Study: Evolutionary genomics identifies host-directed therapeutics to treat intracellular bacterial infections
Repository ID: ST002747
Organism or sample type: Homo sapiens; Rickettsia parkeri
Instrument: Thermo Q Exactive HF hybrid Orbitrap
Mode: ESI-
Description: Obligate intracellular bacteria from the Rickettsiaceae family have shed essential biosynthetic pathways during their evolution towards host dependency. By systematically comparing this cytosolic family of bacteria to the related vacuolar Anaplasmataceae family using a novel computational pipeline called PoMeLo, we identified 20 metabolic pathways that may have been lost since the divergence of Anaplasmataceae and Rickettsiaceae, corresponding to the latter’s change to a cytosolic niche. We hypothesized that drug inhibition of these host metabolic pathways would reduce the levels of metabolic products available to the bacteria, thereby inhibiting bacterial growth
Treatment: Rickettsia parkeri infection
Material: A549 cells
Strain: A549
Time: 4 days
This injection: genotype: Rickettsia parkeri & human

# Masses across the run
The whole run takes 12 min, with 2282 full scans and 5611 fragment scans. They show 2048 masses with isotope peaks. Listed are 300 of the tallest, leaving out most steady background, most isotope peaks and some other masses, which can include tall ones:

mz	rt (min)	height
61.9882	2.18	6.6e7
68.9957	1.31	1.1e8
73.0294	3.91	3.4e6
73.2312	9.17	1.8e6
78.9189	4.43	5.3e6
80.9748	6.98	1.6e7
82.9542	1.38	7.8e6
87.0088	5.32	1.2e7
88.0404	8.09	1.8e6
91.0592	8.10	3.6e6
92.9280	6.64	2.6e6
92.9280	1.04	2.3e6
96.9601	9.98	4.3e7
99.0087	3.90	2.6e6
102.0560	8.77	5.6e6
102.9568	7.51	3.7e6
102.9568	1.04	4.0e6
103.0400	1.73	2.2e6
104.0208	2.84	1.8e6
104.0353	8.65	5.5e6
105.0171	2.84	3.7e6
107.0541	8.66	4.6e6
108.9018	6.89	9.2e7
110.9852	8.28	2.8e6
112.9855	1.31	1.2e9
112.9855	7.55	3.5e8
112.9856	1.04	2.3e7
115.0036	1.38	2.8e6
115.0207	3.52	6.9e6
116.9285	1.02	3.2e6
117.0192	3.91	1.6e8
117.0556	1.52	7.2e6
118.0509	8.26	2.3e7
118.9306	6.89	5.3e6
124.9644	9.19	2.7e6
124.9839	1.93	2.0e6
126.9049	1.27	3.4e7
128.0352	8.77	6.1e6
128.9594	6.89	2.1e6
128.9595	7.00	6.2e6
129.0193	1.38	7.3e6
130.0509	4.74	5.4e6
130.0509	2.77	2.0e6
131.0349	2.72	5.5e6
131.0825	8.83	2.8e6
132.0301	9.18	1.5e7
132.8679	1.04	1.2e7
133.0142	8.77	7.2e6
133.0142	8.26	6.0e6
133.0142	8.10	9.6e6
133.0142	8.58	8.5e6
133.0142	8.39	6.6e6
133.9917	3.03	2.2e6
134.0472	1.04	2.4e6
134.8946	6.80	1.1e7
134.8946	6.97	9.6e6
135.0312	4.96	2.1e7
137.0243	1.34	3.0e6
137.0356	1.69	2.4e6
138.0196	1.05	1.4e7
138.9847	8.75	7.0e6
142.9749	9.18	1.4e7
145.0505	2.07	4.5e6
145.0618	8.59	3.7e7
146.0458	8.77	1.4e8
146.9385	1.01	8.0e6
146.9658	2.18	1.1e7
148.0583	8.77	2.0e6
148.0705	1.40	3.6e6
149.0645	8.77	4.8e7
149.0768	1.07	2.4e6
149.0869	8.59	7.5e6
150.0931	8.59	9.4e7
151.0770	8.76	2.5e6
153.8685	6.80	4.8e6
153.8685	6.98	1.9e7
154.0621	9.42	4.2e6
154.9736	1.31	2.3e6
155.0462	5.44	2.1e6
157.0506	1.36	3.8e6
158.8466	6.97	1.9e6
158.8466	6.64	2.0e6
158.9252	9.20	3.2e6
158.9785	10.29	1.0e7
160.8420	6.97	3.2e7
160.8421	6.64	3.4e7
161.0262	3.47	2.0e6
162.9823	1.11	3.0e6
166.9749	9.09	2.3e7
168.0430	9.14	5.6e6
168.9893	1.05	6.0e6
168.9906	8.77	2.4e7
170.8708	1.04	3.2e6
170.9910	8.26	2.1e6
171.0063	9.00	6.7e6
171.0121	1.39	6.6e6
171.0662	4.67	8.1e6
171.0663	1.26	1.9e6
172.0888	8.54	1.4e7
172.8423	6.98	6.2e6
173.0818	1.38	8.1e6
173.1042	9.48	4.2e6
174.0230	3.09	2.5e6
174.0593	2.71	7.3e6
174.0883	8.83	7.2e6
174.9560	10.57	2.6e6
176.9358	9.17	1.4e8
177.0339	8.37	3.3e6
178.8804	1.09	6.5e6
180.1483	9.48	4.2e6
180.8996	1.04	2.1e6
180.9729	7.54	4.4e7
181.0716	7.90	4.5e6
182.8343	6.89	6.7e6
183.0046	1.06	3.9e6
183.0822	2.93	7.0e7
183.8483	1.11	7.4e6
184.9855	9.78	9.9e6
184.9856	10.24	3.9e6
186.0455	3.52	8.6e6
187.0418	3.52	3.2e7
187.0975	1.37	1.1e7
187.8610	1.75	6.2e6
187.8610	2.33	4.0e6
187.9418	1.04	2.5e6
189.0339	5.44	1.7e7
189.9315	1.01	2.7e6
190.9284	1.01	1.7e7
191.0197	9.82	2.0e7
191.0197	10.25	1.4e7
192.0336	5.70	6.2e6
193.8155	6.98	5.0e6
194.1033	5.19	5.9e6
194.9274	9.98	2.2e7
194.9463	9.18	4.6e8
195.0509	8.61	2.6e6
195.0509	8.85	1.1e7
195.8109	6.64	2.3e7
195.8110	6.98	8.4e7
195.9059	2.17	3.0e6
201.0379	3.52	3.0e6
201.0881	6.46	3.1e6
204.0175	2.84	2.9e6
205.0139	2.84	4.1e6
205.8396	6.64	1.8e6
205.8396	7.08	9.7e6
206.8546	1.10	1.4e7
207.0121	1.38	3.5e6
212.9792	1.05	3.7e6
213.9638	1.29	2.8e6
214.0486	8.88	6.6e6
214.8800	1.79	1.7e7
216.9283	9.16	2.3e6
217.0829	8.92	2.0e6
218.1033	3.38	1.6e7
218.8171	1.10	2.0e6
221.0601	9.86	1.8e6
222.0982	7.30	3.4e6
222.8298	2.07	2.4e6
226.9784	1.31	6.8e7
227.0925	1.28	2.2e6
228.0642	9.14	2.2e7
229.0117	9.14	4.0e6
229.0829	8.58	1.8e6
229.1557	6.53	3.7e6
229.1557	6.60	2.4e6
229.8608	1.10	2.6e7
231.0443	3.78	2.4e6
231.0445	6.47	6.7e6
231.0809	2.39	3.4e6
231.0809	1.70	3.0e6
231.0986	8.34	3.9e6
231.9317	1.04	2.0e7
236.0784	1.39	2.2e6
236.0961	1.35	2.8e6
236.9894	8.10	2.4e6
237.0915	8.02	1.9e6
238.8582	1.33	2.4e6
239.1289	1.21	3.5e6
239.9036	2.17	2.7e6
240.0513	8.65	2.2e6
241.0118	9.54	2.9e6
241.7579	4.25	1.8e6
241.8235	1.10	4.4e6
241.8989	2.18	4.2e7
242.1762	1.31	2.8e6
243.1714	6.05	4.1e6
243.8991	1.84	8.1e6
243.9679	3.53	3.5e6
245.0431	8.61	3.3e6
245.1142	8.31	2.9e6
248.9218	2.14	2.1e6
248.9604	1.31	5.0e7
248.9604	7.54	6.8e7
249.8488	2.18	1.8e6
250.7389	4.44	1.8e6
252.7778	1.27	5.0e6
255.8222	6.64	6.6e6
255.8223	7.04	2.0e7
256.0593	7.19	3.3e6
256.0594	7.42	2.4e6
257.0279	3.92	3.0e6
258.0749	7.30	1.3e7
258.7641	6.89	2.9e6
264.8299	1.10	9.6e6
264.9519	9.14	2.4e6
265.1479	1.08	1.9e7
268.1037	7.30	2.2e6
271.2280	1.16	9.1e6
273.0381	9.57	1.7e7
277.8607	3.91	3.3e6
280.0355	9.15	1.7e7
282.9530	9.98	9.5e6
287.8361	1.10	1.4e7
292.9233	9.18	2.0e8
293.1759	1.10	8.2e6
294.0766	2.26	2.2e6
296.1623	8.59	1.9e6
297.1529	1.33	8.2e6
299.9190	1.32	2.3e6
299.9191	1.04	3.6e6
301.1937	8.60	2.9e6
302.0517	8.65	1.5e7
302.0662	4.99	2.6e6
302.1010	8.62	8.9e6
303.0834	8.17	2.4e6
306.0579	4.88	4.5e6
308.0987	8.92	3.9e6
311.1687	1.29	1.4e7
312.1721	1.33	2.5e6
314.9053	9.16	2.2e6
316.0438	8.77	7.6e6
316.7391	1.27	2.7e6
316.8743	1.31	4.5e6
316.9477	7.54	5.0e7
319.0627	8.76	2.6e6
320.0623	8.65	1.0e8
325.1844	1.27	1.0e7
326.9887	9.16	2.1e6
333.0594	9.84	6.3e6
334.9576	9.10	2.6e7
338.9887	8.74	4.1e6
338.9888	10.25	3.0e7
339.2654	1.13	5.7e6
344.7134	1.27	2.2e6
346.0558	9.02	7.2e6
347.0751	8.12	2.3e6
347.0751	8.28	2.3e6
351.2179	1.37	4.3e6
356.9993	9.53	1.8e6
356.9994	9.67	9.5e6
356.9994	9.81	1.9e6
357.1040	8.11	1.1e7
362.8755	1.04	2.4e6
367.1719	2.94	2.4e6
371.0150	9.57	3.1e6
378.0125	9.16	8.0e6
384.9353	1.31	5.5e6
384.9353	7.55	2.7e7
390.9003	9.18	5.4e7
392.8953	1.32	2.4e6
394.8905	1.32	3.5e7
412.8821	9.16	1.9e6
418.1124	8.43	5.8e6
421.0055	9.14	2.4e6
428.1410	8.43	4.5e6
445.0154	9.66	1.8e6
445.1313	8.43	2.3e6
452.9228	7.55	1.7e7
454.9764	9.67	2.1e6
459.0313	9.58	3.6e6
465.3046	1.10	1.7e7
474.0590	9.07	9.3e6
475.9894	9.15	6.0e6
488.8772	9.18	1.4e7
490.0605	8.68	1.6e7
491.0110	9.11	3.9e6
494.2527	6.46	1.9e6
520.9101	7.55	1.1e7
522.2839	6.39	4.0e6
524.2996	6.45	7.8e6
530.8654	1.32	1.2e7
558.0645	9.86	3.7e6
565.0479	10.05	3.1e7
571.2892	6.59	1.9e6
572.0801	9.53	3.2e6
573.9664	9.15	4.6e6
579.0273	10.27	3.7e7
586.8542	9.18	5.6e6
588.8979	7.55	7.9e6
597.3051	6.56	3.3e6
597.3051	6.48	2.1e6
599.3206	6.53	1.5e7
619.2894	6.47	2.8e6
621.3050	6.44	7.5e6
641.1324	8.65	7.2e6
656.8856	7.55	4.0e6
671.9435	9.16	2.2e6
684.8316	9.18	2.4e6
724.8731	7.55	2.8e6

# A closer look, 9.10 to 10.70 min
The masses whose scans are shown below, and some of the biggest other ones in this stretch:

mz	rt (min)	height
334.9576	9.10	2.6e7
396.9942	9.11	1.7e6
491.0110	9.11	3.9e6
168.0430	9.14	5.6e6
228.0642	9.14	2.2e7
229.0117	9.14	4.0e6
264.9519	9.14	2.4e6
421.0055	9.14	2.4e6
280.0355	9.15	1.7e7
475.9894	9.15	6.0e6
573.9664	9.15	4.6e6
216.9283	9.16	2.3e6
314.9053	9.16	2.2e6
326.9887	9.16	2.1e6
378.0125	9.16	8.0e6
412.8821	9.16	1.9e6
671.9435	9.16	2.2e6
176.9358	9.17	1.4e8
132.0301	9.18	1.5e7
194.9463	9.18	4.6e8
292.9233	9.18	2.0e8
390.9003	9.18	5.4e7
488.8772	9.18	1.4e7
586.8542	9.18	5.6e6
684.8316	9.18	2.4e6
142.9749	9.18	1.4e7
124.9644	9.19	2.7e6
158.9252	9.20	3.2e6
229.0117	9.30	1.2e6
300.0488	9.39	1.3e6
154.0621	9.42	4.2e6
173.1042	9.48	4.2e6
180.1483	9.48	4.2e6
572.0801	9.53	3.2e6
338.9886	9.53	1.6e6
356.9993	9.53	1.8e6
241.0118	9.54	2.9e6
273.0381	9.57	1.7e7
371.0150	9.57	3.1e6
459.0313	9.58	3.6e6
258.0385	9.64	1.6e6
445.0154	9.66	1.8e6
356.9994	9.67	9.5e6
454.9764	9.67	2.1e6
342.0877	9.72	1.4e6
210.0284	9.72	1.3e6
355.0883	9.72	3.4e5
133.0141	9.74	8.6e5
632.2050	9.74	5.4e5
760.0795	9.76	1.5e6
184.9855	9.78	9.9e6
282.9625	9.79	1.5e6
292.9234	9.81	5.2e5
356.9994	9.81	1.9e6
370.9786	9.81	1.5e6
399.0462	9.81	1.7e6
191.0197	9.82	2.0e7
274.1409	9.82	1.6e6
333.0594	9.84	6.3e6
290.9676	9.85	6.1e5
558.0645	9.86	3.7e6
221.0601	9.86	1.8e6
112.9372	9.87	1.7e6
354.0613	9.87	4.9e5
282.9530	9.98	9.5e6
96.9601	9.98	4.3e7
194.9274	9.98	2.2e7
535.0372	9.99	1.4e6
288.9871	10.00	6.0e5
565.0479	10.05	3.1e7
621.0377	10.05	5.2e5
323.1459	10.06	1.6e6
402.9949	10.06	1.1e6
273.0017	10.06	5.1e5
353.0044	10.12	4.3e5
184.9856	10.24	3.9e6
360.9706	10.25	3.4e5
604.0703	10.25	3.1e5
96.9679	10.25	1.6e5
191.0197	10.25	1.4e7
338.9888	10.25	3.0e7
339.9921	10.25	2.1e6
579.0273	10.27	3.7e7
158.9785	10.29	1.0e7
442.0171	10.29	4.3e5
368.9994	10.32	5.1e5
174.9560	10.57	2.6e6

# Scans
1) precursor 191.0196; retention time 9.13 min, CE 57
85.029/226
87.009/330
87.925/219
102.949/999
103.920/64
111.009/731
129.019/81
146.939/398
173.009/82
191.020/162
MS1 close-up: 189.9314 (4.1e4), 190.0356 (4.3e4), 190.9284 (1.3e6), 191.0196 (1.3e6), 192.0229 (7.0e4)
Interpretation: C6H7O7-; most likely C6H8O7 as [M-H]-. No structure assigned. Much of the strong signal is not assigned to this ion. The spectrum may be mixed.

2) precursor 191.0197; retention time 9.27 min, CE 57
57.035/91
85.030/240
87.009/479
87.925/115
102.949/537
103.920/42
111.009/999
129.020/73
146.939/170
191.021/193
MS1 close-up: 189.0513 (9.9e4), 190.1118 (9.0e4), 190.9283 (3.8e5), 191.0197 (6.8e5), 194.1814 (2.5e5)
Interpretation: Level 2: Citric acid | C6H8O7 | [M-H]- | O=C(O)CC(O)(CC(=O)O)C(=O)O. Class: Organic acids and derivatives / Carboxylic acids and derivatives.
Peak formulas, by exact mass:
  191.021: C6H7O7- (precursor)
  129.020: C5H5O4- loss of CH2O3
  111.009: C5H3O3- loss of CH4O4
  87.009: C3H3O3- loss of C3H4O4
  85.030: C4H5O2- loss of C2H2O5
  57.035: C3H5O- loss of C3H2O6

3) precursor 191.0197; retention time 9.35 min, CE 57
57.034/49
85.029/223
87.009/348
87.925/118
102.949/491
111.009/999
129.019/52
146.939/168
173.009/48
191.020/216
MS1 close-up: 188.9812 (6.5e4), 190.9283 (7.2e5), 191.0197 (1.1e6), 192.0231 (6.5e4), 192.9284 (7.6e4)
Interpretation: Neutral formula C6H8O7 ([M-H]-); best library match Citric acid, SMILES O=C(O)CC(O)(CC(=O)O)C(=O)O.
Peak formulas, by exact mass:
  191.020: C6H7O7- (precursor)
  173.009: C6H5O6- loss of H2O
  129.019: C5H5O4- loss of CH2O3
  111.009: C5H3O3- loss of CH4O4
  87.009: C3H3O3- loss of C3H4O4
  85.029: C4H5O2- loss of C2H2O5
  57.034: C3H5O- loss of C3H2O6

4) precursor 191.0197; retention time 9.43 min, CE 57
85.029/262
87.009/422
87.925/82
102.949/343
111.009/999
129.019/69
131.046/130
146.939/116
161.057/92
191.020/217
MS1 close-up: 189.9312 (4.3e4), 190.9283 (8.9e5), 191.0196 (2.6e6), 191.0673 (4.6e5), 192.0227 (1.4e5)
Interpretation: Citric acid, C6H8O7, [M-H]-, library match (level 2). SMILES O=C(O)CC(O)(CC(=O)O)C(=O)O.
Peak formulas, by exact mass:
  191.020: C6H7O7- (precursor)
  129.019: C5H5O4- loss of CH2O3
  111.009: C5H3O3- loss of CH4O4
  87.009: C3H3O3- loss of C3H4O4
  85.029: C4H5O2- loss of C2H2O5

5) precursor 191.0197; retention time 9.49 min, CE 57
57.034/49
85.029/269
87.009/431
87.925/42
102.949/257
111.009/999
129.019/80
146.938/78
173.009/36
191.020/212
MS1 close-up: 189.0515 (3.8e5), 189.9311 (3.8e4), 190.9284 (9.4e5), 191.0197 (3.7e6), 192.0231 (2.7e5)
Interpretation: Citric acid, C6H8O7, [M-H]-, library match (level 2). SMILES O=C(O)CC(O)(CC(=O)O)C(=O)O. Belongs to Carboxylic acids and derivatives.
Peak formulas, by exact mass:
  191.020: C6H7O7- (precursor)
  173.009: C6H5O6- loss of H2O
  129.019: C5H5O4- loss of CH2O3
  111.009: C5H3O3- loss of CH4O4
  87.009: C3H3O3- loss of C3H4O4
  85.029: C4H5O2- loss of C2H2O5
  57.034: C3H5O- loss of C3H2O6

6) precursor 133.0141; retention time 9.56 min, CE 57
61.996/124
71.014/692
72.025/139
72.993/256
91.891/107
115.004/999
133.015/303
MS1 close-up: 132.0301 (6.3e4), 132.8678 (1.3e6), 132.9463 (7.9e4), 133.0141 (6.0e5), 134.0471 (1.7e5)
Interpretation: The ion is C4H5O5-.
Peak formulas, by exact mass:
  133.015: C4H5O5- (precursor)
  115.004: C4H3O4- loss of H2O
  72.993: C2HO3- loss of C2H4O2
  71.014: C3H3O2- loss of CH2O3

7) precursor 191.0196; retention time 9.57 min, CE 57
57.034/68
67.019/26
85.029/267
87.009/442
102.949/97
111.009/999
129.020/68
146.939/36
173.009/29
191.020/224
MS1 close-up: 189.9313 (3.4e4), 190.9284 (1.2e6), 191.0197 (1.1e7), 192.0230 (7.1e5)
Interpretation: Putatively Citric acid (C6H8O7, [M-H]-): O=C(O)CC(O)(CC(=O)O)C(=O)O. Class: Organic acids and derivatives / Carboxylic acids and derivatives.
Peak formulas, by exact mass:
  191.020: C6H7O7- (precursor)
  173.009: C6H5O6- loss of H2O
  129.020: C5H5O4- loss of CH2O3
  111.009: C5H3O3- loss of CH4O4
  87.009: C3H3O3- loss of C3H4O4
  85.029: C4H5O2- loss of C2H2O5
  57.034: C3H5O- loss of C3H2O6

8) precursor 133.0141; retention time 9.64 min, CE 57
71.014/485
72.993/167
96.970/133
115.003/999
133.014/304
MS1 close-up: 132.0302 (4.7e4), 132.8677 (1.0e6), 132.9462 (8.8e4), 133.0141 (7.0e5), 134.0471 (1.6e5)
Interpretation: The ion is C4H5O5-.
Peak formulas, by exact mass:
  133.014: C4H5O5- (precursor)
  115.003: C4H3O4- loss of H2O
  72.993: C2HO3- loss of C2H4O2
  71.014: C3H3O2- loss of CH2O3

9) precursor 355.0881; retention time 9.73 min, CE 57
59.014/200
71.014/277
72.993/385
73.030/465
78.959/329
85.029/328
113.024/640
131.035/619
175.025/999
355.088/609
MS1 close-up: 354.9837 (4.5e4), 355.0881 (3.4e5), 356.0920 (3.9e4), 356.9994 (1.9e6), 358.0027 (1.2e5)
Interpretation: C12H19O12-; most likely C12H20O12 as [M-H]-. No structure assigned.
Peak formulas, by exact mass:
  355.088: C12H19O12- (precursor)
  175.025: C6H7O6- loss of C6H12O6
  131.035: C5H7O4-
  113.024: C5H5O3-
  85.029: C4H5O2-
  73.030: C3H5O2-
  72.993: C2HO3-
  71.014: C3H3O2-
  59.014: C2H3O2-

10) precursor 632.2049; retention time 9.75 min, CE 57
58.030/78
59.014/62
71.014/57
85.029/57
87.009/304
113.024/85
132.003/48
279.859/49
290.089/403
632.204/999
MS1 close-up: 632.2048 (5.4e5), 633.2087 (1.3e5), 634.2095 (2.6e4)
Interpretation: [M-H]- of C23H39NO19: Glycan 3'-Sialyllactose, CC(=O)NC1C(O)CC(OC2C(O)C(CO)OC(OC3C(CO)OC(O)C(O)C3O)C2O)(C(=O)O)OC1C(O)C(O)CO, or an isomer much like it. Likely class: Organooxygen compounds.
Peak formulas, by exact mass:
  632.204: C23H38NO19- (precursor)
  290.089: C11H16NO8-
  113.024: C5H5O3-
  87.009: C3H3O3-
  85.029: C4H5O2-
  71.014: C3H3O2-
  59.014: C2H3O2-
  58.030: C2H4NO-
Chance of each structure for C23H39NO19 [M-H]-:
  Glycan 3'-Sialyllactose, CC(=O)NC1C(O)CC(OC2C(O)C(CO)OC(OC3C(CO)OC(O)C(O)C3O)C2O)(C(=O)O)OC1C(O)C(O)CO: 44%
  3'-Sialyllactose, CC(=O)NC1C(O)CC(OC2C(O)C(CO)OC(OC(C(O)CO)C(O)C(O)C=O)C2O)(C(=O)O)OC1C(O)C(O)CO: 24%
  CC(=O)NC1C(O)CC(OC2C(CO)OC(OC3C(CO)OC(O)C(O)C3O)C(O)C2O)(C(=O)O)OC1C(O)C(O)CO: 8%
  CC(=O)NC1C(O)CC(OCC2OC(OC(C(O)CO)C(O)C(O)C=O)C(O)C(O)C2O)(C(=O)O)OC1C(O)C(O)CO: 6%
  Glycan 6'-Sialyllactose, CC(=O)NC1C(O)CC(OCC2OC(OC3C(CO)OC(O)C(O)C3O)C(O)C(O)C2O)(C(=O)O)OC1C(O)C(O)CO: 5%
  other: 13%

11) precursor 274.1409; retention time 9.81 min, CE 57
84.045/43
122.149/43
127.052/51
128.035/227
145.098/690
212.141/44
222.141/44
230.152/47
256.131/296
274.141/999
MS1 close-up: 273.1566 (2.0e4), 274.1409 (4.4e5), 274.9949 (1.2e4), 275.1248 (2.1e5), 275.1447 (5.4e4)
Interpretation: The ion is C11H20N3O5-. Likely class: Carboxylic acids and derivatives.
Peak formulas, by exact mass:
  274.141: C11H20N3O5- (precursor)
  256.131: C11H18N3O4- loss of H2O
  230.152: C10H20N3O3- loss of CO2
  145.098: C6H13N2O2- loss of C5H7NO3
  128.035: C5H6NO3- loss of C6H14N2O2
  127.052: C5H7N2O2- loss of C6H13NO3
  84.045: C4H6NO- loss of C7H14N2O4

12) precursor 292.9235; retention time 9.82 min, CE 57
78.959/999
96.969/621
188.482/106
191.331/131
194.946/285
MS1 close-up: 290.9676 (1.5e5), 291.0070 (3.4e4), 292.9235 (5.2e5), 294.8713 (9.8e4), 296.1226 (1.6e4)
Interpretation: Reads as inorganic or metal-containing ion.

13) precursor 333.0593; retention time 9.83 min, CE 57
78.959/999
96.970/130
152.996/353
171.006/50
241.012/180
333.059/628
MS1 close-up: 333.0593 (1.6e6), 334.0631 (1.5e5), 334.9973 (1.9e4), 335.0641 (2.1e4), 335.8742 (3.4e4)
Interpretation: The ion is C9H18O11P-.
Peak formulas, by exact mass:
  333.059: C9H18O11P- (precursor)
  241.012: C6H10O8P- loss of C3H8O3
  171.006: C3H8O6P- loss of C6H10O5
  152.996: C3H6O5P- loss of C6H12O6
  96.970: H2O4P-
  78.959: O3P-

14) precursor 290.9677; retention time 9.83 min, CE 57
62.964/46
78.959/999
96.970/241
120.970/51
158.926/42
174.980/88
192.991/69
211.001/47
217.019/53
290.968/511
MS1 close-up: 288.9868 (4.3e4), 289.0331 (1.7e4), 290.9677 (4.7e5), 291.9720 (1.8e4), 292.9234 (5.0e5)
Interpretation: C5H9O10P2-; most likely C5H10O10P2 as [M-H]-. No structure assigned.
Peak formulas, by exact mass:
  290.968: C5H9O10P2- (precursor)
  211.001: C5H8O7P- loss of HPO3
  192.991: C5H6O6P- loss of H3PO4
  120.970: C2H2O4P- loss of C3H7O6P
  96.970: H2O4P- loss of C5H7O6P
  78.959: O3P-
Chance of each structure for C5H10O10P2 [M-H]-:
  5-phospho-ribose cyclic-1,2-phosphate, O=P(O)(O)OCC1OC2OP(=O)(O)OC2C1O: 17%
  O=C1COP(=O)(O)OP(=O)(O)OCC(O)C1O: 5%
  other: 78%

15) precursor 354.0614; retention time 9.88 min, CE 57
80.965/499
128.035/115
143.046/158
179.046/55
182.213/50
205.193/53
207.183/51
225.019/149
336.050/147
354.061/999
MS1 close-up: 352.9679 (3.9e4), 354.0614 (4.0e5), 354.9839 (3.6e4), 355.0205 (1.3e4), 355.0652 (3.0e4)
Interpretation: The ion is C10H16N3O9S-. Likely class: Carboxylic acids and derivatives.
Peak formulas, by exact mass:
  354.061: C10H16N3O9S- (precursor)
  336.050: C10H14N3O8S- loss of H2O
  225.019: C5H9N2O6S- loss of C5H7NO3
  179.046: C8H7N2O3-
  143.046: C5H7N2O3-
  128.035: C5H6NO3-
  80.965: HO3S-

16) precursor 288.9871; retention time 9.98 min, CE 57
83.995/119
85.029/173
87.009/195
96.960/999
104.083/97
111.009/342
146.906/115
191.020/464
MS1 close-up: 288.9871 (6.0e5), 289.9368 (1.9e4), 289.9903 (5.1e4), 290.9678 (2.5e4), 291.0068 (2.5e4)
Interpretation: The ion is C6H9O11S-.
Peak formulas, by exact mass:
  191.020: C6H7O7- loss of H2O4S
  111.009: C5H3O3-
  96.960: HO4S- loss of C6H8O7
  87.009: C3H3O3-
  85.029: C4H5O2-

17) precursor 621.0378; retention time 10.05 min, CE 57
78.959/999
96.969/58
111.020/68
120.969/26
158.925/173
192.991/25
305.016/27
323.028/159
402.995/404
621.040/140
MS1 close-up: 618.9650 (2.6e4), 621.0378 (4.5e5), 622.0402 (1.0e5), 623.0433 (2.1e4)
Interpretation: C17H23N2O19P2-; most likely C17H24N2O19P2 as [M-H]-. No structure assigned. Likely class: Pyrimidine nucleotides.
Peak formulas, by exact mass:
  621.040: C17H23N2O19P2- (precursor)
  323.028: C9H12N2O9P-
  111.020: C4H3N2O2-
  96.969: H2O4P-
  78.959: O3P-
Chance of each structure for C17H24N2O19P2 [M-H]-:
  CC(=O)OC1C(C(=O)O)OC(OP(=O)(O)OP(=O)(O)OCC2OC(n3ccc(=O)[nH]c3=O)C(O)C2O)C(O)C1O (in silico): 7%
  CC(=O)OC1C(OP(=O)(O)OP(=O)(O)OCC2OC(n3ccc(=O)[nH]c3=O)C(O)C2O)OC(C(=O)O)C(O)C1O (in silico): 6%
  CC(=O)OC1C(O)C(OP(=O)(O)OP(=O)(O)OCC2OC(n3ccc(=O)[nH]c3=O)C(O)C2O)OC(C(=O)O)C1O (in silico): 4%
  other: 83%

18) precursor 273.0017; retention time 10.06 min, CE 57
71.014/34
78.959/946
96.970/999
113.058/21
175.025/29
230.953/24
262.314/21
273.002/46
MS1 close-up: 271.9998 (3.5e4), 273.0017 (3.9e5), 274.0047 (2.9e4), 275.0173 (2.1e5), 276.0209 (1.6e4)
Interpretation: C6H10O10P-; most likely C6H11O10P as [M-H]-. No structure assigned. Likely class: Organooxygen compounds.
Peak formulas, by exact mass:
  273.002: C6H10O10P- (precursor)
  96.970: H2O4P- loss of C6H8O6
  78.959: O3P- loss of C6H10O7
Chance of each structure for C6H11O10P [M-H]-:
  glucuronic acid 1-phosphate, O=C(O)C1OC(OP(=O)(O)O)C(O)C(O)C1O: 12%
  6-phospho-2-dehydro-gluconate, O=C(O)C(=O)C(O)C(O)C(O)COP(=O)(O)O: 10%
  2,3,4-trihydroxy-6-oxo-5-phosphonooxyhexanoic acid, O=CC(OP(=O)(O)O)C(O)C(O)C(O)C(=O)O: 6%
  4,5,6-trihydroxy-2-oxo-3-phosphonooxyhexanoic acid, O=C(O)C(=O)C(OP(=O)(O)O)C(O)C(O)CO: 4%
  other: 68%

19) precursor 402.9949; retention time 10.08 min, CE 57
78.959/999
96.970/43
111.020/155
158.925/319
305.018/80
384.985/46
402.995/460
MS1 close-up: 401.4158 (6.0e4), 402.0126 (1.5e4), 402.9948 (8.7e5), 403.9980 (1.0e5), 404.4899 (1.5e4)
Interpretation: Putatively Uridine 5'-diphosphate (C9H14N2O12P2, [M-H]-): O=c1ccn(C2OC(COP(=O)(O)OP(=O)(O)O)C(O)C2O)c(=O)[nH]1.
Peak formulas, by exact mass:
  402.995: C9H13N2O12P2- (precursor)
  384.985: C9H11N2O11P2- loss of H2O
  305.018: C9H10N2O8P- loss of H3PO4
  111.020: C4H3N2O2-
  96.970: H2O4P- dihydrogen phosphate
  78.959: O3P- metaphosphate

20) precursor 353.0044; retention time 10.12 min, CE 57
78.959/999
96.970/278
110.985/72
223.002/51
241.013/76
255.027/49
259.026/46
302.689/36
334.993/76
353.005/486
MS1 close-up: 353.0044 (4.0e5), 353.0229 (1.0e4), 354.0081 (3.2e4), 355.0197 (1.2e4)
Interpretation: C7H15O12P2-; most likely C7H16O12P2 as [M-H]-. No structure assigned. Likely class: Organooxygen compounds.
Peak formulas, by exact mass:
  353.005: C7H15O12P2- (precursor)
  334.993: C7H13O11P2- loss of H2O
  255.027: C7H12O8P- loss of H3PO4
  241.013: C6H10O8P- loss of CH5O4P
  223.002: C6H8O7P-
  110.985: CH4O4P-
  96.970: H2O4P-
  78.959: O3P-
Chance of each structure for C7H16O12P2 [M-H]-:
  COP(=O)(O)OC1C(O)C(O)C(O)C(O)C1OP(=O)(O)O (in silico): 7%
  COC1C(O)C(O)C(OP(=O)(O)O)C(O)C1OP(=O)(O)O: 6%
  COP(=O)(O)OC1C(O)C(O)C(OP(=O)(O)O)C(O)C1O (in silico): 4%
  COP(=O)(O)OC1C(O)C(O)C(O)C(OP(=O)(O)O)C1O (in silico): 3%
  other: 80%

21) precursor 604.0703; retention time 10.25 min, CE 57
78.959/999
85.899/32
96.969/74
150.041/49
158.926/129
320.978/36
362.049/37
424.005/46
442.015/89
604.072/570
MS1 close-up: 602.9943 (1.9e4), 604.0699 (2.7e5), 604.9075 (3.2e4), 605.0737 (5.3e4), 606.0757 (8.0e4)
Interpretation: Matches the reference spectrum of Guanosine diphosphate mannose. Formula C16H25N5O16P2, ion [M-H]-, structure N=c1nc(O)c2ncn(C3OC(COP(=O)(O)OP(=O)(O)OC4OC(CO)C(O)C(O)C4O)C(O)C3O)c2[nH]1. Isomers are not excluded. Class: Nucleosides, nucleotides, and analogues / Purine nucleotides.
Peak formulas, by exact mass:
  604.072: C16H24N5O16P2- (precursor)
  442.015: C9H18NO15P2- loss of C7H6N4O
  424.005: C9H16NO14P2- loss of C7H8N4O2
  362.049: C9H17NO12P-
  320.978: C6H11O11P2-
  96.969: H2O4P-
  78.959: O3P-

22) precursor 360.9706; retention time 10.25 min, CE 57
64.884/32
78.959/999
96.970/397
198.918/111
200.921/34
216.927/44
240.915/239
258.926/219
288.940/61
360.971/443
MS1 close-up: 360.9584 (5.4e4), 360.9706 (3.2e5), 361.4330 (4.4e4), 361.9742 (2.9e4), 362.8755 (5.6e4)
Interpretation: C6H12NaO12P2-; most likely C6H14O12P2 as [M+Na-2H]-. No structure assigned. Likely class: Organooxygen compounds. Another ion of the same compound would help confirm this.
Peak formulas, by exact mass:
  360.971: C6H12NaO12P2- (precursor)
  216.927: H4NaO8P2- loss of C6H8O4
  198.918: H2NaO7P2- loss of C6H10O5
  96.970: H2O4P-
  78.959: O3P-

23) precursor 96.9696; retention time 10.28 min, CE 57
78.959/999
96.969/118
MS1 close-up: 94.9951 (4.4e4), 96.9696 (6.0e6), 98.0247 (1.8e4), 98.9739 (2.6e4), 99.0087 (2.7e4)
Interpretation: The ion is H2O4P-. May be an in-source fragment.
Peak formulas, by exact mass:
  96.969: H2O4P- (precursor)
  78.959: O3P- loss of H2O

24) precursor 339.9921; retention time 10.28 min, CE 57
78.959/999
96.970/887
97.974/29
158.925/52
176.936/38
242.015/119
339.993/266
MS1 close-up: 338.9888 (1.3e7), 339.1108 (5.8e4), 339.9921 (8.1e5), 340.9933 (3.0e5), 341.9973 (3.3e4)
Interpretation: C6H13O12P2-; most likely C6H14O12P2 as [M-H]-. No structure assigned. Likely class: Organooxygen compounds. What was isolated is the M+1 isotope of that ion.

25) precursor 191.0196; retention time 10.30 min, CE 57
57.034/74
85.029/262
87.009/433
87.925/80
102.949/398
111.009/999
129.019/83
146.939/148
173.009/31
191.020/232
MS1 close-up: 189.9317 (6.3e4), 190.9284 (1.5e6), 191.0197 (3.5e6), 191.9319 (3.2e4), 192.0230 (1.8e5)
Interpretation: Putatively Citric acid (C6H8O7, [M-H]-): O=C(O)CC(O)(CC(=O)O)C(=O)O Regioisomers cannot be ruled out by MS2.
Peak formulas, by exact mass:
  191.020: C6H7O7- (precursor)
  173.009: C6H5O6- loss of H2O
  129.019: C5H5O4- loss of CH2O3
  111.009: C5H3O3- loss of CH4O4
  87.009: C3H3O3- loss of C3H4O4
  85.029: C4H5O2- loss of C2H2O5
  57.034: C3H5O- loss of C3H2O6

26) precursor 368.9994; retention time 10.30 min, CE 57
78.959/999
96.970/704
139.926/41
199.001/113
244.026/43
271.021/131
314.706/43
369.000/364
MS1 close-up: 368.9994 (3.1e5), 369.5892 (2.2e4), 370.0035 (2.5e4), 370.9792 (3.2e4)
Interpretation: C7H15O13P2-; most likely C7H16O13P2 as [M-H]-. No structure assigned. Likely class: Organooxygen compounds.
Peak formulas, by exact mass:
  369.000: C7H15O13P2- (precursor)
  199.001: C4H8O7P- loss of C3H7O6P
  96.970: H2O4P-
  78.959: O3P-
Chance of each structure for C7H16O13P2 [M-H]-:
  sedoheptulose 1,7-bisphosphate, O=C(COP(=O)(O)O)C(O)C(O)C(O)C(O)COP(=O)(O)O: 15%
  O=P(O)(O)OCC1OC(O)(COP(=O)(O)O)C(O)C(O)C1O (in silico): 9%
  O=C(CO)C(O)C(O)C(O)C(O)COP(=O)(O)OP(=O)(O)O: 6%
  glycero-manno-heptose 1,7-bisphosphate, O=P(O)(O)OCC(O)C1OC(OP(=O)(O)O)C(O)C(O)C1O: 4%
  other: 66%

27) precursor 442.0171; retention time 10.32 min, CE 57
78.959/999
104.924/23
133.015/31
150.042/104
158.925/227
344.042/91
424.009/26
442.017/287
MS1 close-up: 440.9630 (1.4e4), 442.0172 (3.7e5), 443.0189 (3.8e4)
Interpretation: [M-H]-, C10H15N5O11P2, Nc1nc(=O)c2ncn(C3OC(COP(=O)(O)OP(=O)(O)O)C(O)C3O)c2[nH]1, Guanosine diphosphate [level 2] Isomers are not excluded.
Peak formulas, by exact mass:
  442.017: C10H14N5O11P2- (precursor)
  150.042: C5H4N5O-
  78.959: O3P- metaphosphate

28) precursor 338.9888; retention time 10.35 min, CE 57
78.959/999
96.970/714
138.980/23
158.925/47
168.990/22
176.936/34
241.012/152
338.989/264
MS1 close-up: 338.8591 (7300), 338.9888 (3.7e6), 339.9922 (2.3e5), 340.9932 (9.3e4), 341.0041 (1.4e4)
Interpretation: Appears at about the same time as scan 22, and the two masses fit one molecule, C6H14O12P2, as [M+Na-2H]- there and [M-H]- here. The ion is then C6H13O12P2-.
Peak formulas, by exact mass:
  338.989: C6H13O12P2- (precursor)
  241.012: C6H10O8P- loss of H3PO4
  96.970: H2O4P-
  78.959: O3P-

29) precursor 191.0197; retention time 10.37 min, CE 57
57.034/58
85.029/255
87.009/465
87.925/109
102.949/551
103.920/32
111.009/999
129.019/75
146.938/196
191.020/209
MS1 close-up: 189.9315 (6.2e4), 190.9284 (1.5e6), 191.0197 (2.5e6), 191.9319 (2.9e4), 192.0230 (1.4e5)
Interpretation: Citric acid, C6H8O7, [M-H]-, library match (level 2). SMILES O=C(O)CC(O)(CC(=O)O)C(=O)O. (Organic acids and derivatives / Carboxylic acids and derivatives).
Peak formulas, by exact mass:
  191.020: C6H7O7- (precursor)
  129.019: C5H5O4- loss of CH2O3
  111.009: C5H3O3- loss of CH4O4
  87.009: C3H3O3- loss of C3H4O4
  85.029: C4H5O2- loss of C2H2O5
  57.034: C3H5O- loss of C3H2O6

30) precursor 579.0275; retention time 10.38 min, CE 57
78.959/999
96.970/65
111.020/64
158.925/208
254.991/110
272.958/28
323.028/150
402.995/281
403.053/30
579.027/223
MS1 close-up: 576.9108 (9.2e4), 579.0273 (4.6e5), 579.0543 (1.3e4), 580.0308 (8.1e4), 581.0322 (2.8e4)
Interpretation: C15H22N2O18P2, seen as [M-H]-. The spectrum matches Uridine 5'-diphosphoglucuronic acid, C1(n2ccc(=O)[nH]c2=O)OC(COP(=O)(O)OP(=O)(O)OC2OC(C(=O)O)C(O)C(O)C2O)C(O)C1O (MSI level 2). A positional isomer or stereoisomer could give the same spectrum. (Nucleosides, nucleotides, and analogues / Pyrimidine nucleotides).
Peak formulas, by exact mass:
  579.027: C15H21N2O18P2- (precursor)
  402.995: C9H13N2O12P2- loss of C6H8O6
  323.028: C9H12N2O9P-
  254.991: C6H8O9P-
  111.020: C4H3N2O2-
  96.970: H2O4P-
  78.959: O3P-

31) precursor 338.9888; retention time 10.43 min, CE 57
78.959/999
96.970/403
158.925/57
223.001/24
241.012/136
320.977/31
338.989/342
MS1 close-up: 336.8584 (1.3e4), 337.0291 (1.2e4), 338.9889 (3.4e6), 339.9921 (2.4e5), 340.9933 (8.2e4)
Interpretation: Comes out with scan 22, and the two masses fit one molecule, C6H14O12P2, as [M+Na-2H]- there and [M-H]- here. That would make the ion C6H13O12P2-.
Peak formulas, by exact mass:
  338.989: C6H13O12P2- (precursor)
  241.012: C6H10O8P- loss of H3PO4
  96.970: H2O4P-
  78.959: O3P-

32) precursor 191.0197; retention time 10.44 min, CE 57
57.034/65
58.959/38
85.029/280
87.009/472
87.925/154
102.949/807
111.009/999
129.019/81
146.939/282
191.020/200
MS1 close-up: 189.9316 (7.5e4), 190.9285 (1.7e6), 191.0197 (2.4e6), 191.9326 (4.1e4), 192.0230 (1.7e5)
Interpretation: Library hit: Citric acid; C6H8O7; [M-H]-; O=C(O)CC(O)(CC(=O)O)C(=O)O. Class: Carboxylic acids and derivatives.
Peak formulas, by exact mass:
  191.020: C6H7O7- (precursor)
  129.019: C5H5O4- loss of CH2O3
  111.009: C5H3O3- loss of CH4O4
  87.009: C3H3O3- loss of C3H4O4
  85.029: C4H5O2- loss of C2H2O5
  57.034: C3H5O- loss of C3H2O6

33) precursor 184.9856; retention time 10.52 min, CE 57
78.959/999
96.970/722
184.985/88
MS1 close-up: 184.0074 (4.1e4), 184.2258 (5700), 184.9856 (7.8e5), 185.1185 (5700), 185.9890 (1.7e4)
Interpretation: C3H6O7P-; most likely C3H7O7P as [M-H]-. No structure assigned.
Peak formulas, by exact mass:
  184.985: C3H6O7P- (precursor)
  96.970: H2O4P- loss of C3H4O3
  78.959: O3P- loss of C3H6O4

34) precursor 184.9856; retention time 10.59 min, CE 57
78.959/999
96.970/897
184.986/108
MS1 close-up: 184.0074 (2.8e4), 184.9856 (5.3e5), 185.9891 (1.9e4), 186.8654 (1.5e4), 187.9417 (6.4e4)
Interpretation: C3H6O7P-; most likely C3H7O7P as [M-H]-. No structure assigned.
Peak formulas, by exact mass:
  184.986: C3H6O7P- (precursor)
  96.970: H2O4P- loss of C3H4O3
  78.959: O3P- loss of C3H6O4
Chance of each structure for C3H7O7P [M-H]-:
  3-phosphoglyceric acid, O=C(O)C(O)COP(=O)(O)O: 21%
  2-phosphoglyceric acid, O=C(O)C(CO)OP(=O)(O)O: 13%
  other: 66%

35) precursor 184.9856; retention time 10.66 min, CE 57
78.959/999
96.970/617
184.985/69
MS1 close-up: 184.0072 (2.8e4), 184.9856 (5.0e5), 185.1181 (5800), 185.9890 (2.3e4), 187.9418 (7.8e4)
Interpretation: C3H6O7P-; most likely C3H7O7P as [M-H]-. No structure assigned.
Peak formulas, by exact mass:
  184.985: C3H6O7P- (precursor)
  96.970: H2O4P- loss of C3H4O3
  78.959: O3P- loss of C3H6O4
Chance of each structure for C3H7O7P [M-H]-:
  3-phosphoglyceric acid, O=C(O)C(O)COP(=O)(O)O: 38%
  2-phosphoglyceric acid, O=C(O)C(CO)OP(=O)(O)O: 23%
  phosphono 2,3-dihydroxypropanoate, O=C(OP(=O)(O)O)C(O)CO: 5%
  other: 34%

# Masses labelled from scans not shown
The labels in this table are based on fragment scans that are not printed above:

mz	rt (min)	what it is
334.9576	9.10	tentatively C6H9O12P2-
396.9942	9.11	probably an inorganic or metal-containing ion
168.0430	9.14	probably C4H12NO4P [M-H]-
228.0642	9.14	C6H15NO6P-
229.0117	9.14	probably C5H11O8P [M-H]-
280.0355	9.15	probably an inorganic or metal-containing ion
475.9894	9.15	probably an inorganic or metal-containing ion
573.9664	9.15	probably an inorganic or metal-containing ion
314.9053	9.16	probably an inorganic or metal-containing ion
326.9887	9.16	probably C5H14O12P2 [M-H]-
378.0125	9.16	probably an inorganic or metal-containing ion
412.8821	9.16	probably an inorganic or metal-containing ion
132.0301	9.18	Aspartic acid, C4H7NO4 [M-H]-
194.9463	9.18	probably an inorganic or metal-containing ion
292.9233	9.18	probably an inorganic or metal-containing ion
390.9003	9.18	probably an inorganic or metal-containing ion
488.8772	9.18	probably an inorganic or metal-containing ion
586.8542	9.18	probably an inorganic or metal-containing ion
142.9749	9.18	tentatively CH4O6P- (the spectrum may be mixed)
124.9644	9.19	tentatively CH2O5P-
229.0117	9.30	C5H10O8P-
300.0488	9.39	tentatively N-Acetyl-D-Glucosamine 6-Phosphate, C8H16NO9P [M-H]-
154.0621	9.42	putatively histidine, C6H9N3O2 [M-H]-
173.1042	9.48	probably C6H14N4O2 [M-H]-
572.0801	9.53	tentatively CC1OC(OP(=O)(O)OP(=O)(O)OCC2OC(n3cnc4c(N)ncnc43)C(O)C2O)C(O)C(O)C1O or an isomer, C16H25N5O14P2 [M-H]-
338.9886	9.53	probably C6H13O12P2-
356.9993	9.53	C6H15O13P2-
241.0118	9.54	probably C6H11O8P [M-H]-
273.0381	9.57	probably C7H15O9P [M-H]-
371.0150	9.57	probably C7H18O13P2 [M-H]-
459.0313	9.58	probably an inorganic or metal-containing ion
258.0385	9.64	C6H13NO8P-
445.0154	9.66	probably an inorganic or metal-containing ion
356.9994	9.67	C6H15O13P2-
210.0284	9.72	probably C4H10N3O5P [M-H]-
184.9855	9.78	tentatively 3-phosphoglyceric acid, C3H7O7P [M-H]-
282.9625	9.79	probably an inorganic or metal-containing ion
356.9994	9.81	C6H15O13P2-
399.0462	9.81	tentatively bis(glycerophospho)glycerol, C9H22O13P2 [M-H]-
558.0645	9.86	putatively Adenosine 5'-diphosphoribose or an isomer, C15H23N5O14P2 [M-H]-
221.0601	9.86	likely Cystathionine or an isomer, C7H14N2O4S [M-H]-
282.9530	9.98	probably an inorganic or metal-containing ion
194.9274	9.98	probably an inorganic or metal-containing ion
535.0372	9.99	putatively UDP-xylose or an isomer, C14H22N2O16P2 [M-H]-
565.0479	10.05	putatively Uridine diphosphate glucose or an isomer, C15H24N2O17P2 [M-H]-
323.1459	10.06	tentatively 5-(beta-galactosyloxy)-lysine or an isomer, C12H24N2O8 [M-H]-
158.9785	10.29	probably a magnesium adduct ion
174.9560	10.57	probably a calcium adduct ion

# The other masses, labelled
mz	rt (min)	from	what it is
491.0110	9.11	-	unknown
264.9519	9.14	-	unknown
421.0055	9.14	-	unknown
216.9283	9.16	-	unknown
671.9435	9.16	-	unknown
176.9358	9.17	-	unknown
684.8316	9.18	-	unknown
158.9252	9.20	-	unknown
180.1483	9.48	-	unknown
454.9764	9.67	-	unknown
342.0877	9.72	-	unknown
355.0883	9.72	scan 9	probably C12H20O12 [M-H]-
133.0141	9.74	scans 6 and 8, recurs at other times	C4H5O5- (perhaps background, or a peak's tail)
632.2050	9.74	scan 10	Glycan 3'-Sialyllactose or an isomer, C23H39NO19 [M-H]-
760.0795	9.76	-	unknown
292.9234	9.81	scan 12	probably an inorganic or metal-containing ion
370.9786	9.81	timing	probably [2M-H]- of the molecule that gives 184.9855 (tentatively 3-phosphoglyceric acid)
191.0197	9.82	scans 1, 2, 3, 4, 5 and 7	putatively Citric acid, C6H8O7 [M-H]-
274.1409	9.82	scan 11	C11H20N3O5-
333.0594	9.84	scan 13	C9H18O11P-
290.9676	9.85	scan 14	probably C5H10O10P2 [M-H]-
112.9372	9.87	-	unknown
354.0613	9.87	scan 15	C10H16N3O9S-
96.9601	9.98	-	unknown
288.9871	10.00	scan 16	C6H9O11S-
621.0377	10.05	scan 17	probably C17H24N2O19P2 [M-H]-
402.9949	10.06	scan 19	putatively Uridine 5'-diphosphate, C9H14N2O12P2 [M-H]-
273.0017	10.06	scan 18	probably C6H11O10P [M-H]-
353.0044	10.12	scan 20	probably C7H16O12P2 [M-H]-
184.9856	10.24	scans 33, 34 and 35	probably C3H7O7P [M-H]-
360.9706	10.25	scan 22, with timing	probably [M+Na-2H]- of the molecule that gives 338.9888 (C6H14O12P2)
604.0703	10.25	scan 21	putatively Guanosine diphosphate mannose or an isomer, C16H25N5O16P2 [M-H]-
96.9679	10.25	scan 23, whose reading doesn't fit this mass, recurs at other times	unknown (perhaps background, or a peak's tail)
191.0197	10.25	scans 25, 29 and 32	putatively Citric acid, C6H8O7 [M-H]-
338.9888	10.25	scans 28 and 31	probably C6H14O12P2 [M-H]-
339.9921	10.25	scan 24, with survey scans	probably an isotope peak of 338.9888
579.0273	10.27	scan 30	putatively Uridine 5'-diphosphoglucuronic acid or an isomer, C15H22N2O18P2 [M-H]-
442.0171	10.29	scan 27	putatively Guanosine diphosphate, C10H15N5O11P2 [M-H]-
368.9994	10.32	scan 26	probably C7H16O13P2 [M-H]-

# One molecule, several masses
- At 9.78 min, 2 masses probably come from one molecule, tentatively 3-phosphoglyceric acid (C3H7O7P): 184.9855 [M-H]- and 370.9786 [2M-H]-.
- At 10.25 min, 2 masses probably come from one molecule, C6H14O12P2: 338.9888 [M-H]- and 360.9706 [M+Na-2H]-.